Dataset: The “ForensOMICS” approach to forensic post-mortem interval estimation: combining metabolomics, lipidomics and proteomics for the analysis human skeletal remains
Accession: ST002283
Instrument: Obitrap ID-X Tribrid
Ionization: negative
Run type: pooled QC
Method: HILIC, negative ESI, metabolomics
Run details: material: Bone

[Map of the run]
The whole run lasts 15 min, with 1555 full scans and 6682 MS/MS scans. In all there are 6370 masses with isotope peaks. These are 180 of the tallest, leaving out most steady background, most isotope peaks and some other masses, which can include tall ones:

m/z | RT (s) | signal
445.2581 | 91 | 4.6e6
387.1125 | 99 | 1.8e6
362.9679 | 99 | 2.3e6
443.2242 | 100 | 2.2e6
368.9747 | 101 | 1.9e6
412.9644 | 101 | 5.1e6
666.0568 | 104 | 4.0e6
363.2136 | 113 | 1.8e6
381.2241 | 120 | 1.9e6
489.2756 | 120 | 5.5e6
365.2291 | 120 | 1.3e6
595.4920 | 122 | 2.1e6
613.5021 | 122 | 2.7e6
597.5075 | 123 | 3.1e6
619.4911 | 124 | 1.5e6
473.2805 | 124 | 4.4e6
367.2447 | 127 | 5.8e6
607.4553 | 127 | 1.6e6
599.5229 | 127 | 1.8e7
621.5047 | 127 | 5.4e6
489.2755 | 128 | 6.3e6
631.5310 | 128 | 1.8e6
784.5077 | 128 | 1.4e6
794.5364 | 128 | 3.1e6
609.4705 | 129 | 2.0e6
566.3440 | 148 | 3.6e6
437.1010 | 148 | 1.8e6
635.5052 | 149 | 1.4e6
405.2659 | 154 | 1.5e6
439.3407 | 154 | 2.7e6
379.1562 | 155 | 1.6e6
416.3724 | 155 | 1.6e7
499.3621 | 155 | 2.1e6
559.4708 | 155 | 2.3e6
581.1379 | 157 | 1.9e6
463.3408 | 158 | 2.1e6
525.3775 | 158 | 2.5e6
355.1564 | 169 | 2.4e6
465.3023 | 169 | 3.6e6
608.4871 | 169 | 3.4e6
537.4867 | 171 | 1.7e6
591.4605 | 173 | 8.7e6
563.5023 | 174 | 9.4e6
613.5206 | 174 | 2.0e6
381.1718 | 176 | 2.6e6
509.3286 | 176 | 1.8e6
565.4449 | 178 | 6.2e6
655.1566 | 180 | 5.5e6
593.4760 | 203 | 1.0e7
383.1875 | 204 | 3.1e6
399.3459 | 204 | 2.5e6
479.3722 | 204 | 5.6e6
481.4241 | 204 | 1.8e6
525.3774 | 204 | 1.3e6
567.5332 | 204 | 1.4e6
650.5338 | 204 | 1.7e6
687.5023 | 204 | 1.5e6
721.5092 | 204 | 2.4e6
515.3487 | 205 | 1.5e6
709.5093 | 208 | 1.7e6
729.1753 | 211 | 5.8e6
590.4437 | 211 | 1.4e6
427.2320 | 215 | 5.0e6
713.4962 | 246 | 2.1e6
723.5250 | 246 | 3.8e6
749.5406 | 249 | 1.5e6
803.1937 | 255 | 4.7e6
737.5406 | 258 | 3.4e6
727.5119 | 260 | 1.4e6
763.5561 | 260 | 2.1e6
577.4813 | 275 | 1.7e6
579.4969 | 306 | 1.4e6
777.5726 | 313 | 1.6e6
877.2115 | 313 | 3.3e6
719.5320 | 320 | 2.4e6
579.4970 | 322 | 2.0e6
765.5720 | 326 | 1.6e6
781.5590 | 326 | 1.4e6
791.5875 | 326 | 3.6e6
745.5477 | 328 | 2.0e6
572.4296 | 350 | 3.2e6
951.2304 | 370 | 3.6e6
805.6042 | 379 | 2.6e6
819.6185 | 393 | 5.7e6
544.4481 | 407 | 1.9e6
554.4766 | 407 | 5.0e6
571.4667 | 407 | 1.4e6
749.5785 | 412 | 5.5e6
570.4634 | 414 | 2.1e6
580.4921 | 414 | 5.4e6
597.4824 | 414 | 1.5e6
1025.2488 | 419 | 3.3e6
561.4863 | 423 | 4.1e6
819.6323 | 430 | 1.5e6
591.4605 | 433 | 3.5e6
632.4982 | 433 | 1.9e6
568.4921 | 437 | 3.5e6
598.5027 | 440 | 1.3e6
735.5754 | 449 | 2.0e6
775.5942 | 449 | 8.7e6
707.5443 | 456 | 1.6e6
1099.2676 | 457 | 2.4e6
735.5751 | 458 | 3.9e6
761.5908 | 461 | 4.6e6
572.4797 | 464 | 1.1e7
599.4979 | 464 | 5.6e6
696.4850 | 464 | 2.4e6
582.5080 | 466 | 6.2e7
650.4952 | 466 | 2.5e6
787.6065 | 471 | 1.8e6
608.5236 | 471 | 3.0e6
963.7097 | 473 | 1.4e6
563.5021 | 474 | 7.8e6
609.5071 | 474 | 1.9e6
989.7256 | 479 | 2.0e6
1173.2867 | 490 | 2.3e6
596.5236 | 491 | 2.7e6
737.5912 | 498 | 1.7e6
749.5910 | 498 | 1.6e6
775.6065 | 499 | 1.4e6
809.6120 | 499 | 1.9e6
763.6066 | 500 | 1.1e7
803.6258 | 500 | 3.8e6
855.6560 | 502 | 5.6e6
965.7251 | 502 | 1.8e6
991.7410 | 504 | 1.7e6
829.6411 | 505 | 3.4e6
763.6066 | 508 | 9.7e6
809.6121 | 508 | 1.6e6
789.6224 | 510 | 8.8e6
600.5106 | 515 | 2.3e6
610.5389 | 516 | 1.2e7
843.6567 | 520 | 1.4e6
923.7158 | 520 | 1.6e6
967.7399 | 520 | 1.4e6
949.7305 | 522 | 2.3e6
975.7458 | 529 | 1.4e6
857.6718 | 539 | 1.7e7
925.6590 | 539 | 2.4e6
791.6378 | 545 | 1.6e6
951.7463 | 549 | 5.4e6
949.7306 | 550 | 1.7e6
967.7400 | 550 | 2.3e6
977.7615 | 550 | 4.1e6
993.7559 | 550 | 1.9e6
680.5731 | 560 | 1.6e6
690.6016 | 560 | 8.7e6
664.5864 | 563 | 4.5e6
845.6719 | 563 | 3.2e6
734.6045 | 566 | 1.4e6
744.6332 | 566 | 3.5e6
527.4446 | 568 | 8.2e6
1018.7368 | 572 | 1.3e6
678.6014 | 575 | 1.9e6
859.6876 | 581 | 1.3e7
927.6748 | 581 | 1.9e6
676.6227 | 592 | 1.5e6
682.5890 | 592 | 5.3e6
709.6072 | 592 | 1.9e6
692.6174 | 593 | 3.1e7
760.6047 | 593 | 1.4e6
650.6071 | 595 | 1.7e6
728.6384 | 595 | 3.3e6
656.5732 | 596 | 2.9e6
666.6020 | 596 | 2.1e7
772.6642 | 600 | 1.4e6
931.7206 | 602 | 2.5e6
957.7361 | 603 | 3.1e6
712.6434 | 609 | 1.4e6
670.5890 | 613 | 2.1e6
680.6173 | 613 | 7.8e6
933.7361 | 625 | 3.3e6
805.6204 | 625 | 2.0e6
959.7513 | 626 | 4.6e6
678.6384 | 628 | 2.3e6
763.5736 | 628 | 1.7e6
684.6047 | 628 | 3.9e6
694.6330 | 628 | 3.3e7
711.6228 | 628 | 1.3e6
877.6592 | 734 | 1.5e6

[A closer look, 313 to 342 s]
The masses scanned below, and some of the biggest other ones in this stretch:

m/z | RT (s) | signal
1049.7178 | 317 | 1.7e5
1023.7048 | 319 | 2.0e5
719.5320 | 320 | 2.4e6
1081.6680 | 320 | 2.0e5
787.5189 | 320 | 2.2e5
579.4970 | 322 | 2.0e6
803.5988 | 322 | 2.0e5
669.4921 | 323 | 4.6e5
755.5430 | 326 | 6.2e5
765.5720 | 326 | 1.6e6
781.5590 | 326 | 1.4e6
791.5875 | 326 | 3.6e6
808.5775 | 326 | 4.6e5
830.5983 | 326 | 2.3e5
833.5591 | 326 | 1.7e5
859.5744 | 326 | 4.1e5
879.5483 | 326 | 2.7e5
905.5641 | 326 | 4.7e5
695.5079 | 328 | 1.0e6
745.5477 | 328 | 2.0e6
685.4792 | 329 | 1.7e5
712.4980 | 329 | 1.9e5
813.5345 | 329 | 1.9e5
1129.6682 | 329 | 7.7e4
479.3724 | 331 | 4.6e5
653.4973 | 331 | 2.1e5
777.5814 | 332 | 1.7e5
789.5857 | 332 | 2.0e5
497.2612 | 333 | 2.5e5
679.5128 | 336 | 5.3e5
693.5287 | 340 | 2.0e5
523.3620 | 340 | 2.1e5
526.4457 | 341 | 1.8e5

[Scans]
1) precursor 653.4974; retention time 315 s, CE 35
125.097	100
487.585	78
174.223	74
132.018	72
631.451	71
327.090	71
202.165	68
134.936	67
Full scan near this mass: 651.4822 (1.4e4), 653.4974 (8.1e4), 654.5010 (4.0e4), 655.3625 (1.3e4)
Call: Ion formula probably C38H69O8-. This scan alone may not settle the call. Some main peaks are unassigned, so the spectrum may be mixed.

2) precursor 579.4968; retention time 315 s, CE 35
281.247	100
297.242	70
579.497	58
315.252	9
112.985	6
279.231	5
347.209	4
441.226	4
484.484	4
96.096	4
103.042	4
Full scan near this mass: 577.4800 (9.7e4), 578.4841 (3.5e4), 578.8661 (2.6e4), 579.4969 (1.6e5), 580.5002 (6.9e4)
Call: The ion is C36H67O5-. (p = 0.92). Likely class: Fatty Acyls.
Annotated peaks:
- 579.497 precursor
- 315.252 C18H35O4-
- 297.242 C18H33O3-
- 281.247 C18H33O2-
- 279.231 C18H31O2-

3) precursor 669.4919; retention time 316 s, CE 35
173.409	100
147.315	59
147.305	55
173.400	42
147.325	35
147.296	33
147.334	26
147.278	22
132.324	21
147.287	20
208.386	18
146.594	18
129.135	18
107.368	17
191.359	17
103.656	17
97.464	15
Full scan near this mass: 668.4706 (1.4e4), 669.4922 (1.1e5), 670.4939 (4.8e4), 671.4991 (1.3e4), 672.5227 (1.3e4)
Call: Ion formula probably C38H69O9-. Another ion of the same compound would help confirm this. Some main peaks are unassigned, so the spectrum may be mixed.

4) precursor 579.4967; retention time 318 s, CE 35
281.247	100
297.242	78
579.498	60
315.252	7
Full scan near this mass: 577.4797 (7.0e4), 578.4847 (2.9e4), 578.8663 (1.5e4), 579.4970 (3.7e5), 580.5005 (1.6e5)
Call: The ion is C36H67O5-. (p = 0.92). Likely class: Fatty Acyls.
Annotated peaks:
- 579.498 precursor
- 315.252 C18H35O4-
- 297.242 C18H33O3-
- 281.247 C18H33O2-

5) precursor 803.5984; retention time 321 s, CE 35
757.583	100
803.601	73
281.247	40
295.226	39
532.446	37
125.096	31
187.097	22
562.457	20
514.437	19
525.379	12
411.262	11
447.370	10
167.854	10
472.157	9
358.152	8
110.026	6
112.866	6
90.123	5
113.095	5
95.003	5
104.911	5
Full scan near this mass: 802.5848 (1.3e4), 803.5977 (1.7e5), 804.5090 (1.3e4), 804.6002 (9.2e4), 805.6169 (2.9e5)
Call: The ion is C48H83O9-. This scan alone may not settle the call. (p = 0.96).
Annotated peaks:
- 803.601 precursor
- 525.379 C30H53O7-
- 447.370 C25H51O6-
- 411.262 C19H39O9-
- 295.226 C18H31O3-
- 281.247 C18H33O2-
- 187.097 C9H15O4-
- 125.096 C8H13O-
- 113.095 C7H13O-

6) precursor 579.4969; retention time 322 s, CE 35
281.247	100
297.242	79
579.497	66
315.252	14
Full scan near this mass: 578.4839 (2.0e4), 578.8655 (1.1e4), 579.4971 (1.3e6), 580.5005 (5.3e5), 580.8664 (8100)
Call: The ion is C36H67O5-. (p = 0.92). Likely class: Fatty Acyls.
Annotated peaks:
- 579.497 precursor
- 315.252 C18H35O4-
- 297.242 C18H33O3-
- 281.247 C18H33O2-

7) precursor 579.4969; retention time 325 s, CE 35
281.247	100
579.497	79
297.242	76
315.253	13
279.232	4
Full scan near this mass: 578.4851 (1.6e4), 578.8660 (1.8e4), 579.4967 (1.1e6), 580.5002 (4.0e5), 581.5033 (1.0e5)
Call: The ion is C36H67O5-. (p = 0.92). Likely class: Fatty Acyls.
Annotated peaks:
- 579.497 precursor
- 315.253 C18H35O4-
- 297.242 C18H33O3-
- 281.247 C18H33O2-
- 279.232 C18H31O2-

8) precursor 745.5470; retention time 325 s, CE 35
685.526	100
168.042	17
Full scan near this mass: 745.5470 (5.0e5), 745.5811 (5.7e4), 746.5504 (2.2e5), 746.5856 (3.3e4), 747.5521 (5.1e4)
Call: [M+HCOO]- of SM 34:2;O2, C39H77N2O6P. (p = 0.95).
Annotated peaks:
- 685.526 C38H74N2O6P- loss of C2H4O2
- 168.042 C4H11NO4P-

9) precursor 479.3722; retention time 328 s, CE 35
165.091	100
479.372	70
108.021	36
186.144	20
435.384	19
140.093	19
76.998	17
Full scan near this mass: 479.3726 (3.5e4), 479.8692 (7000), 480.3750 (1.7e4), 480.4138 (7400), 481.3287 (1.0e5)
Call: Ion C29H51O5-, likely [M-H]- of C29H52O5; structure open. (p = 0.96).
Annotated peaks:
- 479.372 precursor
- 435.384 C28H51O3- loss of CO2
- 165.091 C10H13O2-

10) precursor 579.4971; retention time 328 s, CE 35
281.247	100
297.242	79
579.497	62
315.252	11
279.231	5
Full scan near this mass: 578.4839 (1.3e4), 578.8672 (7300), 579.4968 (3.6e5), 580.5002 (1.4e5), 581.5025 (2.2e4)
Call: The ion is C36H67O5-. (p = 0.92). Likely class: Fatty Acyls.
Annotated peaks:
- 579.497 precursor
- 315.252 C18H35O4-
- 297.242 C18H33O3-
- 281.247 C18H33O2-
- 279.231 C18H31O2-

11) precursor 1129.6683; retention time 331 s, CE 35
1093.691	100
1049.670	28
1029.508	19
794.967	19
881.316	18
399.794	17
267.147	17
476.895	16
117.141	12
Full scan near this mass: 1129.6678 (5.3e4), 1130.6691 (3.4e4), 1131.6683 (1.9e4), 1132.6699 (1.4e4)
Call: Mass differences fit HCl to 1093.691.

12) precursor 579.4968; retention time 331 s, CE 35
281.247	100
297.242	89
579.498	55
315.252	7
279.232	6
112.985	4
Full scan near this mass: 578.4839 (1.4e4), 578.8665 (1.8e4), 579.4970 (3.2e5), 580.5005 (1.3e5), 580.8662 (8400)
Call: The ion is C36H67O5-. (p = 0.92). Likely class: Fatty Acyls.
Annotated peaks:
- 579.498 precursor
- 315.252 C18H35O4-
- 297.242 C18H33O3-
- 281.247 C18H33O2-
- 279.232 C18H31O2-

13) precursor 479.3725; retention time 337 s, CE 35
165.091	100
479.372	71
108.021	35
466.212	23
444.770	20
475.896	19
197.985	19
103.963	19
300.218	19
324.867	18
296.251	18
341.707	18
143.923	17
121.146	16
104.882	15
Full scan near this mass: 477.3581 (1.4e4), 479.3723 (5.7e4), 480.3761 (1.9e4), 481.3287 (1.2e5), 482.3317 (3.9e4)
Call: The ion is C29H51O5-. This scan alone may not settle the call. Some main peaks are unassigned, so the spectrum may be mixed.

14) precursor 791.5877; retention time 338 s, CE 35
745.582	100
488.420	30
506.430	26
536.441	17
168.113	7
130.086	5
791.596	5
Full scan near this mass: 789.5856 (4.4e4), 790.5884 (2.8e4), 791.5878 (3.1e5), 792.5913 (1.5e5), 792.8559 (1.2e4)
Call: Ion formula probably C42H84N2O9P-. This scan alone may not settle the call. (p = 0.73).
Annotated peaks:
- 791.596 precursor
- 745.582 C41H82N2O7P- loss of CH2O2
- 536.441 C29H63NO5P-
- 506.430 C28H61NO4P-
- 488.420 C28H59NO3P-
- 130.086 C6H12NO2-

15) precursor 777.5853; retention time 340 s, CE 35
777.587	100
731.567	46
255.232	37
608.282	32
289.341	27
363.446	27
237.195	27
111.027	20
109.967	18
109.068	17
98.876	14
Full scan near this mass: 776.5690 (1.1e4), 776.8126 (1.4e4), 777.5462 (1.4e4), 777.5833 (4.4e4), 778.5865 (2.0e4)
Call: The ion is C46H81O9-. This scan alone may not settle the call. Some main peaks are unassigned, so the spectrum may be mixed.

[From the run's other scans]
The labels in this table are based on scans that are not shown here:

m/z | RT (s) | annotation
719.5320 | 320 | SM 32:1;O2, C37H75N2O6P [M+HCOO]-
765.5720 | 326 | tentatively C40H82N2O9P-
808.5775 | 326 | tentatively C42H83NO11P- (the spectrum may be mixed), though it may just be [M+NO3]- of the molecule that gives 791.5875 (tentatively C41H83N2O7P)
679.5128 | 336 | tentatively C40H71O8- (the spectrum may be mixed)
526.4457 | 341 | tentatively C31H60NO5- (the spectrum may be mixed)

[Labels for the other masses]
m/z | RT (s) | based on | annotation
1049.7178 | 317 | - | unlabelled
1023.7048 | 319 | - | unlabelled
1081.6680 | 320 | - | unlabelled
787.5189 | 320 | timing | probably [M+HCOO+HCOONa]- of the molecule that gives 719.5320 (SM 32:1;O2)
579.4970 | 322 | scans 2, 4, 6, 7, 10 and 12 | C36H67O5-
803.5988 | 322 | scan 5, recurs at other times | probably C48H83O9- (perhaps background, or a peak's tail)
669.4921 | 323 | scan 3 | tentatively C38H69O9- (the spectrum may be mixed)
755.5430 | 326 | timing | probably [M+Cl]- of the molecule that gives 765.5720 (tentatively C39H81N2O7P)
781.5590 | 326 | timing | probably [M+Cl]- of the molecule that gives 791.5875 (tentatively C41H83N2O7P)
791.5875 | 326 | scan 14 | tentatively C42H84N2O9P-, which with 781.5590 and 859.5744 fits [M+HCOO]- of C41H83N2O7P
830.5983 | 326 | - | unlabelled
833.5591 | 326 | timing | probably [M+HCOO+HCOONa]- of the molecule that gives 765.5720 (tentatively C39H81N2O7P)
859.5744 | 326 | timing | probably [M+HCOO+HCOONa]- of the molecule that gives 791.5875 (tentatively C41H83N2O7P)
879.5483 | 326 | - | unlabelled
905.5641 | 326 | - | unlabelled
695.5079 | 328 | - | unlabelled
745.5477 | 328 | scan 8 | SM 34:2;O2, C39H77N2O6P [M+HCOO]-
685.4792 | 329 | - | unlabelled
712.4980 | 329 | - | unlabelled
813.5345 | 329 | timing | probably [M+HCOO+HCOONa]- of the molecule that gives 745.5477 (SM 34:2;O2)
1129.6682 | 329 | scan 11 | unlabelled
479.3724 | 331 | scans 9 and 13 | probably C29H52O5 [M-H]-
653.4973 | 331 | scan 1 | tentatively C38H69O8- (the spectrum may be mixed)
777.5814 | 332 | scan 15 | probably C46H81O9- (the spectrum may be mixed)
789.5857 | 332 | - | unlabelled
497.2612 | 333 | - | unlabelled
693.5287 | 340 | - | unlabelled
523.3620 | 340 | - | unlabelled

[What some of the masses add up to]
- At 320 s, 2 masses probably come from one molecule, SM 32:1;O2 (C37H75N2O6P): 719.5320 [M+HCOO]- and 787.5189 [M+HCOO+HCOONa]-.
- At 326 s, 3 masses probably come from one molecule, C41H83N2O7P: 791.5875 [M+HCOO]-, 781.5590 [M+Cl]- and 859.5744 [M+HCOO+HCOONa]-.
- At 326 s, 3 masses probably come from one molecule, C39H81N2O7P: 765.5720 [M+HCOO]-, 755.5430 [M+Cl]- and 833.5591 [M+HCOO+HCOONa]-.
- At 328 s, 2 masses probably come from one molecule, SM 34:2;O2 (C39H77N2O6P): 745.5477 [M+HCOO]- and 813.5345 [M+HCOO+HCOONa]-.